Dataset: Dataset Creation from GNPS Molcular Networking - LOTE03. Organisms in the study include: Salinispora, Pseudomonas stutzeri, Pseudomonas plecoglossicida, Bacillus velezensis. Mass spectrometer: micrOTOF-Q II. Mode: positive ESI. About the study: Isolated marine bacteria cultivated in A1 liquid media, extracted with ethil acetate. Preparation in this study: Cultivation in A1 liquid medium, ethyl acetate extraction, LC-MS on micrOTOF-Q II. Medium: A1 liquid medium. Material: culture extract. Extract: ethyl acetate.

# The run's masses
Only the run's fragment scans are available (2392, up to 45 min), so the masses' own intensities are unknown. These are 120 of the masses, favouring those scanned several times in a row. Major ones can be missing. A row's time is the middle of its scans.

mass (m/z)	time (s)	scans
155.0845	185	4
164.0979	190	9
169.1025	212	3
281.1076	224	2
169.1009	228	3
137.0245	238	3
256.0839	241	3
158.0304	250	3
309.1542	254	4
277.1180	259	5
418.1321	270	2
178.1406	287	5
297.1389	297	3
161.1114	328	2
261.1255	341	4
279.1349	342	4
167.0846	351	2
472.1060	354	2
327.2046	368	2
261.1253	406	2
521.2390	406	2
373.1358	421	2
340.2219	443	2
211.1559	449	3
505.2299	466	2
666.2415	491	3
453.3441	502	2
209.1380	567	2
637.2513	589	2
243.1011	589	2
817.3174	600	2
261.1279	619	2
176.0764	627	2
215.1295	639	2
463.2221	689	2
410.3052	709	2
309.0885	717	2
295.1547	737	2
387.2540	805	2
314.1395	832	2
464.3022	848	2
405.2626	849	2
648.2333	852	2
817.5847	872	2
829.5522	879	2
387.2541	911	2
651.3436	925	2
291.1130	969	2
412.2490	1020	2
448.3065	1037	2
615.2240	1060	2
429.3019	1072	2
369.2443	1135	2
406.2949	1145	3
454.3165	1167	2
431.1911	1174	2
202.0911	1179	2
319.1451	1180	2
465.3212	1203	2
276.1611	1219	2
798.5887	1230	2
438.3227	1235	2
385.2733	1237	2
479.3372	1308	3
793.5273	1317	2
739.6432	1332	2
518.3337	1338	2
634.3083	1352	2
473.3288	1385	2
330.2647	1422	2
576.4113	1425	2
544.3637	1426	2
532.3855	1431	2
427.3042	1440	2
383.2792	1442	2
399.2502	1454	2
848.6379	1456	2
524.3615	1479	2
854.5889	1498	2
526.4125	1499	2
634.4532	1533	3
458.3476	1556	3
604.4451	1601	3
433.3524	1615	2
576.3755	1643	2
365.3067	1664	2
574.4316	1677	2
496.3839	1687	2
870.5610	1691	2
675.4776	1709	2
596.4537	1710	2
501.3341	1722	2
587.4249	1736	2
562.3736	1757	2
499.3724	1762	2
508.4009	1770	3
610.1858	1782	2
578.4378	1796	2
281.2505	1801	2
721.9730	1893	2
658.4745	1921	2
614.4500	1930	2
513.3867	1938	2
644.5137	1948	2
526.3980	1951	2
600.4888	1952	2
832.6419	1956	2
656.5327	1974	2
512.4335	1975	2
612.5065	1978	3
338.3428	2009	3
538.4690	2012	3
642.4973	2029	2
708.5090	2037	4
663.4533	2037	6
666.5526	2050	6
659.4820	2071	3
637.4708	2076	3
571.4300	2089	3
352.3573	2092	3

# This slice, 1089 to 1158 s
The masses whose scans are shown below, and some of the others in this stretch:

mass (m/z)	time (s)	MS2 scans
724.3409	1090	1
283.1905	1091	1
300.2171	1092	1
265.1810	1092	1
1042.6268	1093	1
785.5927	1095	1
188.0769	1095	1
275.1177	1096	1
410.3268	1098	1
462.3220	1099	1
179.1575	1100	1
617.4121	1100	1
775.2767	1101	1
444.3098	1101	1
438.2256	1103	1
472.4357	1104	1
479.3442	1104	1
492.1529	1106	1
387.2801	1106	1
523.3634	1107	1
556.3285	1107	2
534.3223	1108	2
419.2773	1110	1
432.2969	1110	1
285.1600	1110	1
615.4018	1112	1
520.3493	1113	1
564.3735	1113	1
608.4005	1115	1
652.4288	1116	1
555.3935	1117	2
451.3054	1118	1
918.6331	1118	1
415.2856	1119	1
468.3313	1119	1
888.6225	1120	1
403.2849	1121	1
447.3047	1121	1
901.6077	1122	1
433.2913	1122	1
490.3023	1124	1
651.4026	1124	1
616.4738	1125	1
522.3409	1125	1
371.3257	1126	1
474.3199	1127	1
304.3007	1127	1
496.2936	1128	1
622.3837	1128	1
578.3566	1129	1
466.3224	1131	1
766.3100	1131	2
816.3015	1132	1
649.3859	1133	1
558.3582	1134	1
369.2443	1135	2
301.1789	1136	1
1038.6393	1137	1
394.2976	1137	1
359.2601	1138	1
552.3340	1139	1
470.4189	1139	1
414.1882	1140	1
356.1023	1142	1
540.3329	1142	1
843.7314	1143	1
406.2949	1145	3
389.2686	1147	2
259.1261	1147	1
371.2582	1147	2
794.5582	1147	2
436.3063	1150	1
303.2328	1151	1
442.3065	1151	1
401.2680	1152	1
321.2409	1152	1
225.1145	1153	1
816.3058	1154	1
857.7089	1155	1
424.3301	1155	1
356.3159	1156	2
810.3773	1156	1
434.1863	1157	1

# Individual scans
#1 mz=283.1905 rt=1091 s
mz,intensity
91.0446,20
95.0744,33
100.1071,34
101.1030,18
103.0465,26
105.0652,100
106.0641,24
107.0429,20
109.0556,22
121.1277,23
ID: By mass alone: 105.0652 C3H9N2O2+.

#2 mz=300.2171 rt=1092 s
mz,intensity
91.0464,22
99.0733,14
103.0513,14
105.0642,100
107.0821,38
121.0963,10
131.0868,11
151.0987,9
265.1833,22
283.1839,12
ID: By mass alone: 121.0963 C4H13N2O2+.

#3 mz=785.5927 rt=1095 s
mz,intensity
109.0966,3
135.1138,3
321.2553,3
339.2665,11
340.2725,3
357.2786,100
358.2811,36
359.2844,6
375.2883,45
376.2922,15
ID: Best ion formula, uncertain: C48H81O8+. Confidence 0.88.

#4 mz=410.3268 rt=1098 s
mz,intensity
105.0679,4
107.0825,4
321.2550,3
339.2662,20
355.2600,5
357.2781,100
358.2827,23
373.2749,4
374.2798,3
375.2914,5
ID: [M+NH4]+ of C24H40O4; a weak lead is Deoxycholic acid, CC(CCC(=O)O)C1CCC2C3CCC4CC(O)CCC4(C)C3CC(O)C12C or something close to it. The call may need more than this one scan. Confidence 0.53.
Ranked candidates for C24H40O4 [M+NH4]+:
  Deoxycholic acid, CC(CCC(=O)O)C1CCC2C3CCC4CC(O)CCC4(C)C3CC(O)C12C 0.09
  Hyodeoxycholic acid, CC(CCC(=O)O)C1CCC2C3CC(O)C4CC(O)CCC4(C)C3CCC12C 0.07
  ChenoDeoxyCholic acid, CC(CCC(=O)O)C1CCC2C3C(O)CC4CC(O)CCC4(C)C3CCC12C 0.05
  CC1CCC2(C)C(C1)CC(O)C1C3CCC(C(C)CCC(=O)O)C3C(O)CC12 0.04
  CC(CCC(=O)O)C1CCC2C3CCC4CC(O)CCC4(C)C3C(O)CC12C 0.03
  none of these 0.72

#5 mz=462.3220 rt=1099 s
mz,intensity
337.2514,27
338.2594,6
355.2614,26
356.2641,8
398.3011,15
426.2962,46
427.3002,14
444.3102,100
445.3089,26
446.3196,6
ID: Ion C27H44NO5+, likely [M+H]+ of C27H43NO5; structure open. Confidence 0.89.
Ranked candidates for C27H43NO5 [M+H]+:
  COC(=O)CNC(=O)CCC(C)C1CCC2C3C(O)CC4CC(=O)CCC4(C)C3CCC12C 0.34
  COC(=O)CNC(=O)CCC(C)C1CCC2C3CCC4CC(=O)CCC4(C)C3CC(O)C12C (in silico) 0.03
  none of these 0.63

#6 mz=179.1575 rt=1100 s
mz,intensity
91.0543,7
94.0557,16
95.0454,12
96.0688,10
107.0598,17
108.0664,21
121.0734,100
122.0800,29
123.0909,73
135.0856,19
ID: No annotation.

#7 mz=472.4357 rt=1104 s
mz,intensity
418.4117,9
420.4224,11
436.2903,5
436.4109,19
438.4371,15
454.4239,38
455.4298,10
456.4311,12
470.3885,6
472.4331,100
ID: Best ion formula, uncertain: C28H58NO4+.

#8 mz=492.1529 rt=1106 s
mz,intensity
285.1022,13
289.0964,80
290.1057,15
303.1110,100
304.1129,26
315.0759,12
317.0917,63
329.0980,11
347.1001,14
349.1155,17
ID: Formula candidates: C20H30NO11S+, score 0.25.

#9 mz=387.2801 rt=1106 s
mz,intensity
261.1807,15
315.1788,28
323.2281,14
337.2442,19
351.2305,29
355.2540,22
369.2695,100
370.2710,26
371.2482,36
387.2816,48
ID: Losses from the precursor: H2O to 369.2695, CH4O to 355.2540.

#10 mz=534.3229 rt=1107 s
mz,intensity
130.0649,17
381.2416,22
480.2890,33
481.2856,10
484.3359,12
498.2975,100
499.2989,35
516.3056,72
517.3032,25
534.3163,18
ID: Losses from the precursor: 3 H2O to 480.2890. By mass alone: 130.0649 C9H8N+.

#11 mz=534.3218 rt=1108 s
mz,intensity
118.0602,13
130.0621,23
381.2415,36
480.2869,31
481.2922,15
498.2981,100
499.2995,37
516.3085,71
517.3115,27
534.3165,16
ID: Losses from the precursor: H2O to 516.3085, 2 H2O to 498.2981.

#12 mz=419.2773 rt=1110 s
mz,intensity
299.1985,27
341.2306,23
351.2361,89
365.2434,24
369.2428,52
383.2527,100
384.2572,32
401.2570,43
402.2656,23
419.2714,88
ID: Losses from the precursor: 3 H2O to 365.2434, C6H6 to 341.2306.

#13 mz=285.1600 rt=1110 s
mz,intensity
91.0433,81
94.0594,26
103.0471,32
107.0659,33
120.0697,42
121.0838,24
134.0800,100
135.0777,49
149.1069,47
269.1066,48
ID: Ion C17H21N2O2+, likely [M+H]+ of C17H20N2O2; structure open. Much of the strong signal is not assigned to this ion.

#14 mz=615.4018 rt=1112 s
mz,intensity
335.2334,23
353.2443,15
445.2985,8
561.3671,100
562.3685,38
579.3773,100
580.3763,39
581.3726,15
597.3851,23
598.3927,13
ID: Best ion formula, uncertain: C35H55N2O7+. Confidence 0.56.

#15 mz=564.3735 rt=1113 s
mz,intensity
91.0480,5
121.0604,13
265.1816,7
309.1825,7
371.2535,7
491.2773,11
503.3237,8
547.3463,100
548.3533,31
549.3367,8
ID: Losses from the precursor: NH3 to 547.3463.

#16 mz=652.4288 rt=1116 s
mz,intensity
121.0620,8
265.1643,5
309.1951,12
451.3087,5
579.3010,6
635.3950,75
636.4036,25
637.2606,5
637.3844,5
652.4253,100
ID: No annotation.

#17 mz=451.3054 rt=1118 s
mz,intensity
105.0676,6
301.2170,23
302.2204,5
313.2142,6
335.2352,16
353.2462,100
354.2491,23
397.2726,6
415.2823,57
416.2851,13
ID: Ion C26H43O6+, likely [M+H]+ of C26H42O6; structure open. Confidence 0.83. Class: Steroids and steroid derivatives.

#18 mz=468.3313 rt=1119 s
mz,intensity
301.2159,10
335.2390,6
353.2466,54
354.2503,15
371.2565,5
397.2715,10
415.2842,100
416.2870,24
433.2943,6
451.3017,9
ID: Elutes with scan 17, and the two masses fit one molecule, C26H42O6, as [M+H]+ there and [M+NH4]+ here. The ion is then C26H46NO6+.

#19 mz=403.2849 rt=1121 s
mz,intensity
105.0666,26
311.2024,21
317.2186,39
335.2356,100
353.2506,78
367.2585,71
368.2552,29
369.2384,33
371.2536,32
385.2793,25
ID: Ion formula C25H39O4+; adduct and structure open.

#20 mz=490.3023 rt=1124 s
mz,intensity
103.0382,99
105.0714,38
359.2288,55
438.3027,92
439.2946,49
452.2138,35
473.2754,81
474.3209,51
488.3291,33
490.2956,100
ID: Losses from the precursor: NH3 to 473.2754. By mass alone: 103.0382 C4H7O3+.

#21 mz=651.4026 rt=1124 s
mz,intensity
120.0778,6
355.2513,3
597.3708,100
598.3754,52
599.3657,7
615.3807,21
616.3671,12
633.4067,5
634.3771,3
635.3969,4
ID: Formula candidates: C38H55N2O7+, score 0.15. Losses from the precursor: H2O + NH3 to 616.3671, 2 H2O to 615.3807, 3 H2O to 597.3708.

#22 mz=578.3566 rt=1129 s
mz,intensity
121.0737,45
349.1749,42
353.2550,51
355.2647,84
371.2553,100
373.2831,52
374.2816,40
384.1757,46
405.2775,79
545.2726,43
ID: No confident match or formula.

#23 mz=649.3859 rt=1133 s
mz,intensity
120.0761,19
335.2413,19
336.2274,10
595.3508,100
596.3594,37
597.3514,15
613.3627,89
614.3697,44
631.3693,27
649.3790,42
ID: Losses from the precursor: 2 H2O to 613.3627, 3 H2O to 595.3508.

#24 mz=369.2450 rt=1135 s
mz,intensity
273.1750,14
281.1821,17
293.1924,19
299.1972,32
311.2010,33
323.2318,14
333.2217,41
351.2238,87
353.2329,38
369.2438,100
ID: Best ion formula, uncertain: C24H33O3+. A better scan would help confirm this. Much of the strong signal is not assigned to this ion.

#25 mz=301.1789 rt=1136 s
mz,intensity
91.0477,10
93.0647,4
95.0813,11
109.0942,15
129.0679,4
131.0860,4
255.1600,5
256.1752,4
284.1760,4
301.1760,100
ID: By mass alone: 131.0860 C10H11+.

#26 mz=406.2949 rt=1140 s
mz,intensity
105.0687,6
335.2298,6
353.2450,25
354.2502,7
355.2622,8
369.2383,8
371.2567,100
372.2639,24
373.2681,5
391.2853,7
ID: [M+NH4]+ of C24H36O4; best candidate, uncertain: 3,12-Diketocholanic acid, CC(CCC(=O)O)C1CCC2C3CCC4CC(=O)CCC4(C)C3CC(=O)C12C. A better scan would help confirm this. Confidence 0.56.
Ranked candidates for C24H36O4 [M+NH4]+:
  3,12-Diketocholanic acid, CC(CCC(=O)O)C1CCC2C3CCC4CC(=O)CCC4(C)C3CC(=O)C12C 0.56
  3,7-Diketocholanic acid, CC(CCC(=O)O)C1CCC2C3C(=O)CC4CC(=O)CCC4(C)C3CCC12C 0.07
  3,6-Diketocholanic acid, CC(CCC(=O)O)C1CCC2C3CC(=O)C4CC(=O)CCC4(C)C3CCC12C 0.03
  7,12-Dioxo-5beta-cholan-24-oic acid, CC(CCC(=O)O)C1CCC2C3C(=O)CC4CCCCC4(C)C3CC(=O)C12C 0.03
  none of these 0.31

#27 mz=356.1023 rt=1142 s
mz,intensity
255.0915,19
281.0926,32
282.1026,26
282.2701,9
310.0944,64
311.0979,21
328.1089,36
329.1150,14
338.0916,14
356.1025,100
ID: Ion C21H14N3O3+, likely [M+H]+ of C21H13N3O3; structure open.

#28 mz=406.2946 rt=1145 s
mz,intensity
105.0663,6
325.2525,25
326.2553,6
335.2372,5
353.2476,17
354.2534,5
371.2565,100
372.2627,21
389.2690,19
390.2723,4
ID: [M+NH4]+ of C24H36O4; best candidate, uncertain: 3,12-Diketocholanic acid, CC(CCC(=O)O)C1CCC2C3CCC4CC(=O)CCC4(C)C3CC(=O)C12C. Confidence 0.62.
Ranked candidates for C24H36O4 [M+NH4]+:
  3,12-Diketocholanic acid, CC(CCC(=O)O)C1CCC2C3CCC4CC(=O)CCC4(C)C3CC(=O)C12C 0.62
  3,7-Diketocholanic acid, CC(CCC(=O)O)C1CCC2C3C(=O)CC4CC(=O)CCC4(C)C3CCC12C 0.08
  3,6-Diketocholanic acid, CC(CCC(=O)O)C1CCC2C3CC(=O)C4CC(=O)CCC4(C)C3CCC12C 0.03
  7,12-Dioxo-5beta-cholan-24-oic acid, CC(CCC(=O)O)C1CCC2C3C(=O)CC4CCCCC4(C)C3CC(=O)C12C 0.03
  none of these 0.24

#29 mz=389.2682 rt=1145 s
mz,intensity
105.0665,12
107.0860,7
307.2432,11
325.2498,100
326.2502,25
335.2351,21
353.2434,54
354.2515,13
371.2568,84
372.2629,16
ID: Best ion formula, uncertain: C24H37O4+. This ion alone may not settle the call.

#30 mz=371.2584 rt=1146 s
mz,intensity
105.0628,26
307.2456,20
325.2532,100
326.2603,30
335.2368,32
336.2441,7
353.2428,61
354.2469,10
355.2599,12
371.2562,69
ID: Ion formula C24H35O3+; adduct and structure open. Possibly formed in the source. Confidence 0.98.

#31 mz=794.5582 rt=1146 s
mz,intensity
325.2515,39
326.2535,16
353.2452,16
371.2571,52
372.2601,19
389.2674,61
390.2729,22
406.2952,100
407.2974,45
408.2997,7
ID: Appears at about the same time as scan 26, and together they fit one molecule, C24H36O4, as [M+NH4]+ there and [2M+NH4]+ here. [2M+NH4]+ of C24H36O4; best candidate, uncertain: 3,12-Diketocholanic acid, CC(CCC(=O)O)C1CCC2C3CCC4CC(=O)CCC4(C)C3CC(=O)C12C. This ion alone may not settle the call. Confidence 0.57.

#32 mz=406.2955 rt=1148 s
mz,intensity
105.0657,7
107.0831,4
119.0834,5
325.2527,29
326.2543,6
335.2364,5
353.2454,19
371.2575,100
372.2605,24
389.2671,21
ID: [M+NH4]+ of C24H36O4; best candidate, uncertain: 3,12-Diketocholanic acid, CC(CCC(=O)O)C1CCC2C3CCC4CC(=O)CCC4(C)C3CC(=O)C12C. A better scan would help confirm this. Confidence 0.57.
Ranked candidates for C24H36O4 [M+NH4]+:
  3,12-Diketocholanic acid, CC(CCC(=O)O)C1CCC2C3CCC4CC(=O)CCC4(C)C3CC(=O)C12C 0.57
  3,7-Diketocholanic acid, CC(CCC(=O)O)C1CCC2C3C(=O)CC4CC(=O)CCC4(C)C3CCC12C 0.07
  3,6-Diketocholanic acid, CC(CCC(=O)O)C1CCC2C3CC(=O)C4CC(=O)CCC4(C)C3CCC12C 0.03
  7,12-Dioxo-5beta-cholan-24-oic acid, CC(CCC(=O)O)C1CCC2C3C(=O)CC4CCCCC4(C)C3CC(=O)C12C 0.03
  none of these 0.30

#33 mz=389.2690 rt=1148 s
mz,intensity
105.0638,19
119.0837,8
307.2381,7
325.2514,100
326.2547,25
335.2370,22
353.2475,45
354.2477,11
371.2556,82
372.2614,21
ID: Ion formula C24H37O4+; adduct and structure open. This ion alone may not settle the call. Confidence 0.92.

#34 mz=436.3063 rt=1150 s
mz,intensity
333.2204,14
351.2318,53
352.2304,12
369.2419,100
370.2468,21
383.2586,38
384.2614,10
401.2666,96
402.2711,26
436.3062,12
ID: Ion C25H42NO5+, likely [M+NH4]+ of C25H38O5; structure open. Confidence 0.94. Class: Steroids and steroid derivatives.

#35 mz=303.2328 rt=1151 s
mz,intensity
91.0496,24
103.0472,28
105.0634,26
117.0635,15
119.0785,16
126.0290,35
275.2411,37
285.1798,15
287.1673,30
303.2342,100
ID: Best ion formula, uncertain: C20H31O2+. Much of the strong signal is not assigned to this ion.

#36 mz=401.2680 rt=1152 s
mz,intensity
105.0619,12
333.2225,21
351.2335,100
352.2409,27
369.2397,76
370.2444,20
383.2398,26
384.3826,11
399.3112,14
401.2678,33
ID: Elutes with scan 34, and together they fit one molecule, C25H38O5, as [M+NH4]+ there and [M+H-H2O]+ here. So this ion is probably C25H37O4+.

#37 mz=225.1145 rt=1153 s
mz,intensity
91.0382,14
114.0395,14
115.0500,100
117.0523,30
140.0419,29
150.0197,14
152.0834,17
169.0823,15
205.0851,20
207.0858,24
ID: By mass alone: 91.0382 C3H7O3+.

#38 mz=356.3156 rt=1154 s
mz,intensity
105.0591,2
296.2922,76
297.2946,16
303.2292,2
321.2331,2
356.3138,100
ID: Ion formula C21H42NO3+; adduct and structure open. A better scan would help confirm this.

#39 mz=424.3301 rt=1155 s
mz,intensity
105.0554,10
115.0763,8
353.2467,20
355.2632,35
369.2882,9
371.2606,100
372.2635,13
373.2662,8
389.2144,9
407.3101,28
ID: By mass alone: 115.0763 C6H11O2+, 105.0554 C4H9O3+.

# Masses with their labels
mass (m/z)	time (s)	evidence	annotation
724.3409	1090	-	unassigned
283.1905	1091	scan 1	unassigned
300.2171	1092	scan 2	unassigned
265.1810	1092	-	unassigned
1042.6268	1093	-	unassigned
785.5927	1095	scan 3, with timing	probably [2M+H]+ of the molecule that gives 410.3268 (tentatively Deoxycholic acid or an isomer)
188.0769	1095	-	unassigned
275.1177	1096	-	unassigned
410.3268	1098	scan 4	tentatively Deoxycholic acid or an isomer, C24H40O4 [M+NH4]+
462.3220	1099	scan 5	probably C27H43NO5 [M+H]+
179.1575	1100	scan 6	unassigned
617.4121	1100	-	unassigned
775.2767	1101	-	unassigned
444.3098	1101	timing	probably [M+H-H2O]+ of the molecule that gives 462.3220 (C27H43NO5)
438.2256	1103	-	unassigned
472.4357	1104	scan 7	tentatively C28H58NO4+
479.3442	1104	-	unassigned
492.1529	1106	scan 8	unassigned
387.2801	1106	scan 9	unassigned
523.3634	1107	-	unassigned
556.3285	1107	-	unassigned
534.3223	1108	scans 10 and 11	unassigned
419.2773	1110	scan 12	unassigned
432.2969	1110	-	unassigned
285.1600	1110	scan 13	probably C17H20N2O2 [M+H]+ (the spectrum may be mixed)
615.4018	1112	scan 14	tentatively C35H55N2O7+
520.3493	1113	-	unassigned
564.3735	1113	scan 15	unassigned
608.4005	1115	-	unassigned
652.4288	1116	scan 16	unassigned
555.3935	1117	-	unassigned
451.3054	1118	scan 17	probably C26H42O6 [M+H]+
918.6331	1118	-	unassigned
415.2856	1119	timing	probably [M+H-2H2O]+ of the molecule that gives 451.3054 (C26H42O6)
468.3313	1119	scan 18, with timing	probably [M+NH4]+ of the molecule that gives 451.3054 (C26H42O6)
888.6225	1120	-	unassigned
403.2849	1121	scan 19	probably C25H39O4+
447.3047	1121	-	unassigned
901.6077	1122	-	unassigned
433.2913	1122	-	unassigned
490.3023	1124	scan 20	unassigned
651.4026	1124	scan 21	unassigned
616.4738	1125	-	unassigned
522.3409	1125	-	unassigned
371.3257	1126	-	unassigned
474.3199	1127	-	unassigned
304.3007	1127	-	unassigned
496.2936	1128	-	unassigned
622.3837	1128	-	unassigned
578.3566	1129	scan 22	unassigned
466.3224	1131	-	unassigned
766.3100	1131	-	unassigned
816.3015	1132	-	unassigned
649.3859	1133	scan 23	unassigned
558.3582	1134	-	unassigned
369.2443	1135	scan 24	tentatively C24H33O3+ (the spectrum may be mixed)
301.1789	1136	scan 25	unassigned
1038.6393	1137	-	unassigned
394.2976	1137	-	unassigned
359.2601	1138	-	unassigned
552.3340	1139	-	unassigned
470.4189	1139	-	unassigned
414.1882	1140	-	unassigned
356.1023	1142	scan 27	probably C21H13N3O3 [M+H]+
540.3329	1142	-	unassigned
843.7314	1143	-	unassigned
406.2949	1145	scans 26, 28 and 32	tentatively 3,12-Diketocholanic acid, C24H36O4 [M+NH4]+
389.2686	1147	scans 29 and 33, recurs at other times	tentatively C24H37O4+ (perhaps background, or a peak's tail)
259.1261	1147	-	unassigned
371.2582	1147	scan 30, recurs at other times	C24H35O3+ (perhaps background, or a peak's tail)
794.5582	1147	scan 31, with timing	probably [2M+NH4]+ of the molecule that gives 406.2949 (tentatively 3,12-Diketocholanic acid)
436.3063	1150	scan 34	probably C25H38O5 [M+NH4]+
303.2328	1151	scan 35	tentatively C20H31O2+ (the spectrum may be mixed)
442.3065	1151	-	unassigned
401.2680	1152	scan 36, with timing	probably [M+H-H2O]+ of the molecule that gives 436.3063 (C25H38O5)
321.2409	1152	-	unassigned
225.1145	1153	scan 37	unassigned
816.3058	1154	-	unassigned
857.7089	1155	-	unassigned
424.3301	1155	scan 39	unassigned
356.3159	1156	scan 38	probably C21H42NO3+
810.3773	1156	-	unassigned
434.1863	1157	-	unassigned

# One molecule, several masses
- At 1098 s, 2 masses probably come from one molecule, tentatively Deoxycholic acid or an isomer (C24H40O4): 410.3268 [M+NH4]+ and 785.5927 [2M+H]+.
- At 1099 s, 2 masses probably come from one molecule, C27H43NO5: 462.3220 [M+H]+ and 444.3098 [M+H-H2O]+.
- At 1118 s, 3 masses probably come from one molecule, C26H42O6: 451.3054 [M+H]+, 468.3313 [M+NH4]+ and 415.2856 [M+H-2H2O]+.
- At 1145 s, 2 masses probably come from one molecule, tentatively 3,12-Diketocholanic acid (C24H36O4): 406.2949 [M+NH4]+ and 794.5582 [2M+NH4]+.
- At 1150 s, 2 masses probably come from one molecule, C25H38O5: 436.3063 [M+NH4]+ and 401.2680 [M+H-H2O]+.